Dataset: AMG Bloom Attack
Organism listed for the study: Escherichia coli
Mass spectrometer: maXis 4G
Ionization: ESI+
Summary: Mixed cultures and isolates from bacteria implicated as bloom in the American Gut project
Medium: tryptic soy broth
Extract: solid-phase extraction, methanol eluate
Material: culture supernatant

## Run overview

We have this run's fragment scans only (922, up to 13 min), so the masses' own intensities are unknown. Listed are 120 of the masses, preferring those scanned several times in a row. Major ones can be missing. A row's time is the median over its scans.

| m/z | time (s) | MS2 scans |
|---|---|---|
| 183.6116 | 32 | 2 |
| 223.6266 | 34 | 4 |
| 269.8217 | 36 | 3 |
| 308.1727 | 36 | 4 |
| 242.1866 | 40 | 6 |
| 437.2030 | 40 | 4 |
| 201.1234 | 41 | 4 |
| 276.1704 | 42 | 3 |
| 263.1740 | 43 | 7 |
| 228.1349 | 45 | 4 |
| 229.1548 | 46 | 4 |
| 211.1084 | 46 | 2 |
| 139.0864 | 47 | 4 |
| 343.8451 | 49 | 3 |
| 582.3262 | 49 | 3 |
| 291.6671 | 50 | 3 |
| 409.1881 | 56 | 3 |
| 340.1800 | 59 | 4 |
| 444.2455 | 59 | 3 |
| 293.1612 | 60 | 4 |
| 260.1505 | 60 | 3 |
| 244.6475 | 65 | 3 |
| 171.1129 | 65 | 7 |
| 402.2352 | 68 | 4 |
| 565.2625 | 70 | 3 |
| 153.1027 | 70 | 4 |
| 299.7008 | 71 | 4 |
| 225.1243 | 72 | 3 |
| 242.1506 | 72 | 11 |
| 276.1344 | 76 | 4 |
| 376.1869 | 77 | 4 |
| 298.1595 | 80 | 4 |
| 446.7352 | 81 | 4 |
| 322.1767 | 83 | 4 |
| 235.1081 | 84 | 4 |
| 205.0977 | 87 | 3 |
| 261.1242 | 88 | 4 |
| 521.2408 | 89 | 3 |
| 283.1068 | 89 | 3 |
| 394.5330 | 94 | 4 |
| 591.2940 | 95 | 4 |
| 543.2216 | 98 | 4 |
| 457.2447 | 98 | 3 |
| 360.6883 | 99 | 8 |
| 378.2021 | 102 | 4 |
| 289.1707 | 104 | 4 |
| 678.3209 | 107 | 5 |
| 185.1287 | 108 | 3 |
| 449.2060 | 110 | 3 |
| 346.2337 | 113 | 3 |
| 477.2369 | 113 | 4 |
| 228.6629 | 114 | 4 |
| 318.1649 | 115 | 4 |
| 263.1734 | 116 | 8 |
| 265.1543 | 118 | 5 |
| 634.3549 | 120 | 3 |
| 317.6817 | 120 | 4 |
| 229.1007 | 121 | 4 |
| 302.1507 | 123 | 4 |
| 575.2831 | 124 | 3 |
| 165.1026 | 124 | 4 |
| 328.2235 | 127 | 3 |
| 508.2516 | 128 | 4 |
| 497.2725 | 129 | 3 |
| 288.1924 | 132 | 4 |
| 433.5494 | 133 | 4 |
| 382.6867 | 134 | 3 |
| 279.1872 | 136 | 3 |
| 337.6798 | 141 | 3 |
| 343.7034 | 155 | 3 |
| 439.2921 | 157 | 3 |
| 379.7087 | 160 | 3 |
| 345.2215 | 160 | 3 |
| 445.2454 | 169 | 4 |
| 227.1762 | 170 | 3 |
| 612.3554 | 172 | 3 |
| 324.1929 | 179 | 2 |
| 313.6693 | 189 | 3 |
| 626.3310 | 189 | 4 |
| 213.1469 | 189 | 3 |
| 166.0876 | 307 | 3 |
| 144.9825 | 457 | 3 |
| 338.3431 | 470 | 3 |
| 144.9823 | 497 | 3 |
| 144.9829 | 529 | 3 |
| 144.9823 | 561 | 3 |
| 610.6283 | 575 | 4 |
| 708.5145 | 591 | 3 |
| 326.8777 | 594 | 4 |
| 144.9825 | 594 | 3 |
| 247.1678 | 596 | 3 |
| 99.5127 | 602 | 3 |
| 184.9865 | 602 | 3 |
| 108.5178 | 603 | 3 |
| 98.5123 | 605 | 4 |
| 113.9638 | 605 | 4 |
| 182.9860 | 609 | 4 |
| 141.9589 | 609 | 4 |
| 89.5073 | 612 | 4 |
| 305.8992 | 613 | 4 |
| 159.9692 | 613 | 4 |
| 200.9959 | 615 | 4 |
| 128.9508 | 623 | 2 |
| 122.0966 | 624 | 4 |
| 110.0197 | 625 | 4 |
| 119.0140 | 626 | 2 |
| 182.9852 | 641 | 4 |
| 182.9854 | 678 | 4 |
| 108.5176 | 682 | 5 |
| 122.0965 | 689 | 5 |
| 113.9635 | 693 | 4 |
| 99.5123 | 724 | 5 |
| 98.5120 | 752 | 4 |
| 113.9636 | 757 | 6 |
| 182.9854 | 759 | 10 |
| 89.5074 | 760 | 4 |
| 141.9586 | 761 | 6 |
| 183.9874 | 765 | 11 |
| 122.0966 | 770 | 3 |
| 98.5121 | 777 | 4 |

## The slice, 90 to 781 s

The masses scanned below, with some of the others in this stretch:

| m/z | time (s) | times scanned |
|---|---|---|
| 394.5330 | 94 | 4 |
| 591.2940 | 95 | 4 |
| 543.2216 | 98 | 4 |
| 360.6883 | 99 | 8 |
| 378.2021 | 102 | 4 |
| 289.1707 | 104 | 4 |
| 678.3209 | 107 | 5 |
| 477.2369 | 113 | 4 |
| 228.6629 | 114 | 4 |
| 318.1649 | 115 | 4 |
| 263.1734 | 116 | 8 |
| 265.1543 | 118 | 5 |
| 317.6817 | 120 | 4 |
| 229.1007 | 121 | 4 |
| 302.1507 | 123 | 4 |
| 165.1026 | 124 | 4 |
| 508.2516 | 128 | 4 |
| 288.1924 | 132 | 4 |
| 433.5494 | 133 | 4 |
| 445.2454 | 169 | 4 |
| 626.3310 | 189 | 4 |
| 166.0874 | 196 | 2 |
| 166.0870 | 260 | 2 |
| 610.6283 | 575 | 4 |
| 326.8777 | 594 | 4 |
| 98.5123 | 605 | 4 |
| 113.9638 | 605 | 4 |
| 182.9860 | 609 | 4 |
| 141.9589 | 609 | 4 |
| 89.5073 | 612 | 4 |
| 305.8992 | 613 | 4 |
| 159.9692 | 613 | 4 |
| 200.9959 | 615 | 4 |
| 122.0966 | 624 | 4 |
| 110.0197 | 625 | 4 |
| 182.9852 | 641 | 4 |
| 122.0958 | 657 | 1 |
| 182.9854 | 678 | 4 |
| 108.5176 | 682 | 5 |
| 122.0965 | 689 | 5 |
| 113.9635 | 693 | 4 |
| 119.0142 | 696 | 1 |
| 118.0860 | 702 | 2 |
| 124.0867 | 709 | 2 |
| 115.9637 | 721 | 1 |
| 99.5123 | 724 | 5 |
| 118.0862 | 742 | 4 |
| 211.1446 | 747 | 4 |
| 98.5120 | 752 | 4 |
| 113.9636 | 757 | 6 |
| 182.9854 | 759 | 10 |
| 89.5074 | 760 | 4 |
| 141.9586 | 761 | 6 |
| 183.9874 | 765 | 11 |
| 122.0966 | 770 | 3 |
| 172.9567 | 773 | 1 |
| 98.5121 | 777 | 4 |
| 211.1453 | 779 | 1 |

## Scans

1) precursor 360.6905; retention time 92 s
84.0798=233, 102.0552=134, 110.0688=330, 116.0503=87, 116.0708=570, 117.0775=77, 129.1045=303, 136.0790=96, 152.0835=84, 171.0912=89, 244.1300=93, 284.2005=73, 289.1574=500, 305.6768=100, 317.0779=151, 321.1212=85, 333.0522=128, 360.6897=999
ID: Fragments with one fitting formula: 116.0708 C5H10NO2+, 102.0552 C4H8NO2+, 84.0798 C5H10N+. Commonly read as 84.0798 (lysine or pipecolate immonium), though other structures fit.

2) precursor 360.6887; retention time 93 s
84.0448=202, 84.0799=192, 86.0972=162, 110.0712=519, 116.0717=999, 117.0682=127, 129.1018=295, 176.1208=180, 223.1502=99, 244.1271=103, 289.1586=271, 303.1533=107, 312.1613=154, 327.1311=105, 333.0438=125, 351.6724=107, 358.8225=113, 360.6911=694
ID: Fragments with one fitting formula: 116.0717 C5H10NO2+, 86.0972 C5H12N+, 84.0799 C5H10N+, 84.0448 C4H6NO+. Commonly read as 86.0972 (leucine or isoleucine immonium), 84.0799 (lysine or pipecolate immonium), 84.0448 (glutamate or glutamine fragment), though other structures fit.

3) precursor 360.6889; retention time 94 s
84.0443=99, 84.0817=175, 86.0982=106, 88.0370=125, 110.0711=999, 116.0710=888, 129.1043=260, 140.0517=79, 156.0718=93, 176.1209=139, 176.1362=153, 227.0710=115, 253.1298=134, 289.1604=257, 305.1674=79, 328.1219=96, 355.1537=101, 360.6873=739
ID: Fragments with one fitting formula: 116.0710 C5H10NO2+, 84.0817 C5H10N+. Commonly read as 84.0817 (lysine or pipecolate immonium), though other structures fit.

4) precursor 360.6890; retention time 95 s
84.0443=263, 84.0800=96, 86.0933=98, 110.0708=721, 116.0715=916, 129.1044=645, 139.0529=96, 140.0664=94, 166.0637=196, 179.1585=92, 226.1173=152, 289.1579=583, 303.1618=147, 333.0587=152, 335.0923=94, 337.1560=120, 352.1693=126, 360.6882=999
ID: Fragments with one fitting formula: 116.0715 C5H10NO2+, 84.0800 C5H10N+.

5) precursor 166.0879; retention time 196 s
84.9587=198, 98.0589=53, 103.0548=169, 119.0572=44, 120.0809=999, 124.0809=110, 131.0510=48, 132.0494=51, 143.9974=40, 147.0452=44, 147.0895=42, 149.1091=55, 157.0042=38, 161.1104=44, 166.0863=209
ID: Likely formula C9H11NO2 ([M+H]+, ion C9H12NO2+).
Possible structures (probability):
- Phenylalanine, NC(Cc1ccccc1)C(=O)O as [M+H]+ 21%
- Cinnamic acid, O=C(O)C=Cc1ccccc1 as [M+NH4]+ 5%
- other 74%
Annotated peaks:
- 98.0589 C5H8NO+
- 103.0548 C8H7+
- 120.0809 C8H10N+
- 166.0863 precursor

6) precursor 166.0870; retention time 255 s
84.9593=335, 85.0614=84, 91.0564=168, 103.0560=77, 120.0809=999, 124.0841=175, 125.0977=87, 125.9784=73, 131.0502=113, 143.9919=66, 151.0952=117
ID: Ion formula C9H12NO2+; adduct and structure open.
Annotated peaks:
- 120.0809 C8H10N+
- 131.0502 C9H7O+

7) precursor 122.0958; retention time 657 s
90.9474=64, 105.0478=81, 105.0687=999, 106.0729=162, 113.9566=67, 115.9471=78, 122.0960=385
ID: Ion formula C8H12N+; adduct and structure open. Likely class: Benzene and substituted derivatives.
Annotated peaks:
- 105.0687 C8H9+
- 122.0960 precursor

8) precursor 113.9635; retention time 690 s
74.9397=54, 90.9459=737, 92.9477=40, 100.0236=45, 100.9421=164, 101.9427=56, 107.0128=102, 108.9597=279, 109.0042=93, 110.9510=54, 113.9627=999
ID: Likely inorganic or metal-containing ion.

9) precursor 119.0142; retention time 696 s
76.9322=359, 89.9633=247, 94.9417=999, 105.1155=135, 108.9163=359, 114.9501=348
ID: Likely inorganic or metal-containing ion.

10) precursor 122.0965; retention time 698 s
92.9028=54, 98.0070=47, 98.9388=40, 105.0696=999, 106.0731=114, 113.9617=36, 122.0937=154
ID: Ion formula C8H12N+; adduct and structure open. This scan alone may not settle the call.
Annotated peaks:
- 105.0696 C8H9+

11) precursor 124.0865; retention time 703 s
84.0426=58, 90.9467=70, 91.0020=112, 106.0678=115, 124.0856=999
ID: Ion formula probably C6H10N3+.

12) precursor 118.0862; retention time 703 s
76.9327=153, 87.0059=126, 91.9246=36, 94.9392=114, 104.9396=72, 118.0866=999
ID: Ion formula probably C5H12NO2+. This scan alone may not settle the call.

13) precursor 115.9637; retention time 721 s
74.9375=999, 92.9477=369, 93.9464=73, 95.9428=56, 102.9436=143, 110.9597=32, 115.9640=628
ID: Likely inorganic or metal-containing ion. This scan alone may not settle the call.

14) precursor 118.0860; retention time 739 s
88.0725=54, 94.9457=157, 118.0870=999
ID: Ion formula C5H12NO2+; adduct and structure open. This scan alone may not settle the call.

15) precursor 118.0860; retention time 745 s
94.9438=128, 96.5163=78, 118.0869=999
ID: Ion formula probably C5H12NO2+. This scan alone may not settle the call.

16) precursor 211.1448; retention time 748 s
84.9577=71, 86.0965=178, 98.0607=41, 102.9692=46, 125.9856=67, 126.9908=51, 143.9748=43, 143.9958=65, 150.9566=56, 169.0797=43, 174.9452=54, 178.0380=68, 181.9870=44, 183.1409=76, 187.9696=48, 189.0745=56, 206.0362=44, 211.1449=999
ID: Ion formula C11H19N2O2+; adduct and structure open. This scan alone may not settle the call.

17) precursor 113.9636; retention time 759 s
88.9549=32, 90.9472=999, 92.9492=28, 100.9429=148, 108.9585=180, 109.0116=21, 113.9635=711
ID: Likely inorganic or metal-containing ion.

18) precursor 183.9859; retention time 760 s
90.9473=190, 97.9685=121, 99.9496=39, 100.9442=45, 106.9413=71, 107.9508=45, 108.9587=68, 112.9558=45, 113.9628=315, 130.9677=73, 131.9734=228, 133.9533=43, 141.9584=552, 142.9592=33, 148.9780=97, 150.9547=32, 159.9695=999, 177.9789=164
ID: Likely inorganic or metal-containing ion.

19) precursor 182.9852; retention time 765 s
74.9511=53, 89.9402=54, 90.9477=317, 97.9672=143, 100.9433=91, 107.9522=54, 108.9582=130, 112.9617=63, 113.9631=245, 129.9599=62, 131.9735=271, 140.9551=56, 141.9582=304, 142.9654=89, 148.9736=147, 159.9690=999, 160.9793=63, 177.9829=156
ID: Likely inorganic or metal-containing ion.

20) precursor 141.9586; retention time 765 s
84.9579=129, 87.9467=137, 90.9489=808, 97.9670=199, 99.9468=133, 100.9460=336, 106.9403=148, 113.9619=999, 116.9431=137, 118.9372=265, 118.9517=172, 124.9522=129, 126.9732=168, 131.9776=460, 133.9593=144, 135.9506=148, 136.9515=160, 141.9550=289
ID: Likely inorganic or metal-containing ion.

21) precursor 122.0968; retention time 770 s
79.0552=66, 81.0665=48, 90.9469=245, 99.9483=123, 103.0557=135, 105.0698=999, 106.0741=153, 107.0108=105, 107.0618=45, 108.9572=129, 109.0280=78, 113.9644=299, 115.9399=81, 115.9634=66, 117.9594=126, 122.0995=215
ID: Ion formula C8H12N+; adduct and structure open. Some main peaks are unassigned, so the spectrum may be mixed.

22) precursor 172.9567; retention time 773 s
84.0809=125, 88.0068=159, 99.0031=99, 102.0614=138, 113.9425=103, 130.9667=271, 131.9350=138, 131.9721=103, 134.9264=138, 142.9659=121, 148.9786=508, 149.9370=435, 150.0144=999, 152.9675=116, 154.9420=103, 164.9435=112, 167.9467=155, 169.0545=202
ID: Likely inorganic or metal-containing ion. This scan alone may not settle the call.

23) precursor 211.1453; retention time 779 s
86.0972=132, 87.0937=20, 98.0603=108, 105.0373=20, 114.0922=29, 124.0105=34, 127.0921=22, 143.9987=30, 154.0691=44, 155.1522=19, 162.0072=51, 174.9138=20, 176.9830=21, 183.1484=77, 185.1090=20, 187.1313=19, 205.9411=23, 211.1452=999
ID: Likely formula C11H18N2O2 ([M+H]+, ion C11H19N2O2+).

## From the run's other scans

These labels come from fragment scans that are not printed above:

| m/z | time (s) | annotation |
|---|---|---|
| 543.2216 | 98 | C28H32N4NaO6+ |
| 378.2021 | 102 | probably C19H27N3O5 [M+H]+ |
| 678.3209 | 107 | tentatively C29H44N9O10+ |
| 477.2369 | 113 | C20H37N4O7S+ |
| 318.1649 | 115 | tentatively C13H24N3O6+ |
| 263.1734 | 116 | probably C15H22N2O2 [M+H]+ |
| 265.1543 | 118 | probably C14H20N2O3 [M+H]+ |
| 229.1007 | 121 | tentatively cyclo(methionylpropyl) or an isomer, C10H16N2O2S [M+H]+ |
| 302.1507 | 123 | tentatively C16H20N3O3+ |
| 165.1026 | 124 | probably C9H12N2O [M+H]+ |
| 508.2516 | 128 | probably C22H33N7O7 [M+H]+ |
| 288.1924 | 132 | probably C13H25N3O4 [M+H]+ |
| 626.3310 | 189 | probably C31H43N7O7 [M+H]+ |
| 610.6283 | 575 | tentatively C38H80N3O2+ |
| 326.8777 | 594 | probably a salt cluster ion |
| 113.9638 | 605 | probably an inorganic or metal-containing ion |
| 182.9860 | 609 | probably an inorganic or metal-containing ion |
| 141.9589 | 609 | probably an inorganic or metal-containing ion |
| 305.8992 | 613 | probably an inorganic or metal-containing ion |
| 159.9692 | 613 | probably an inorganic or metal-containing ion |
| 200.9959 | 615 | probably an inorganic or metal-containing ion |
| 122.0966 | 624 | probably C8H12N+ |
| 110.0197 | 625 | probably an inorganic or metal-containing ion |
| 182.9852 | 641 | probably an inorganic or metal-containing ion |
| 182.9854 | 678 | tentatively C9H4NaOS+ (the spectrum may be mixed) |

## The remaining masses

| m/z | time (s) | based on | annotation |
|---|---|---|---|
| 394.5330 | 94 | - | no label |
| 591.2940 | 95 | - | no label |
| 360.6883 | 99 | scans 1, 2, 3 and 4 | no label |
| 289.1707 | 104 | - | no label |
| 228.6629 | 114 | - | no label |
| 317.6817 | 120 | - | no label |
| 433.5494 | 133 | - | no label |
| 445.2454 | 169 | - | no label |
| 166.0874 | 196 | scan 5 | probably C9H11NO2 [M+H]+ |
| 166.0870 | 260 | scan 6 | C9H12NO2+ |
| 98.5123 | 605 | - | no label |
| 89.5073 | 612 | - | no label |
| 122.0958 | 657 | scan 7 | C8H12N+ |
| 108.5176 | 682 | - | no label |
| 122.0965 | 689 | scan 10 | probably C8H12N+ |
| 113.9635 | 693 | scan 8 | probably an inorganic or metal-containing ion |
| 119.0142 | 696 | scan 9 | probably an inorganic or metal-containing ion |
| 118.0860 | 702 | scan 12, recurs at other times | tentatively C5H12NO2+ (perhaps background, or a peak's tail) |
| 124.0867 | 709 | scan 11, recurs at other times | tentatively C6H10N3+ (perhaps background, or a peak's tail) |
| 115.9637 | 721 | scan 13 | probably an inorganic or metal-containing ion |
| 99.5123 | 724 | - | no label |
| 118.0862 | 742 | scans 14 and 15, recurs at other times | probably C5H12NO2+ (perhaps background, or a peak's tail) |
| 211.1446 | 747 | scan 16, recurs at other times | probably C11H19N2O2+ (perhaps background, or a peak's tail) |
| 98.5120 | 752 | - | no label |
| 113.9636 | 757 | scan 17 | probably an inorganic or metal-containing ion |
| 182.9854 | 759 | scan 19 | probably an inorganic or metal-containing ion |
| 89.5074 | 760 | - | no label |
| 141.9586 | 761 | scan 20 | probably an inorganic or metal-containing ion |
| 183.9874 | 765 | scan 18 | probably an inorganic or metal-containing ion |
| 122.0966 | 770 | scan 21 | probably C8H12N+ (the spectrum may be mixed) |
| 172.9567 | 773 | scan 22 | probably an inorganic or metal-containing ion |
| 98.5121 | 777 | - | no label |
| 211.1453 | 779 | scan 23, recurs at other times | probably C11H18N2O2 [M+H]+ (perhaps background, or a peak's tail) |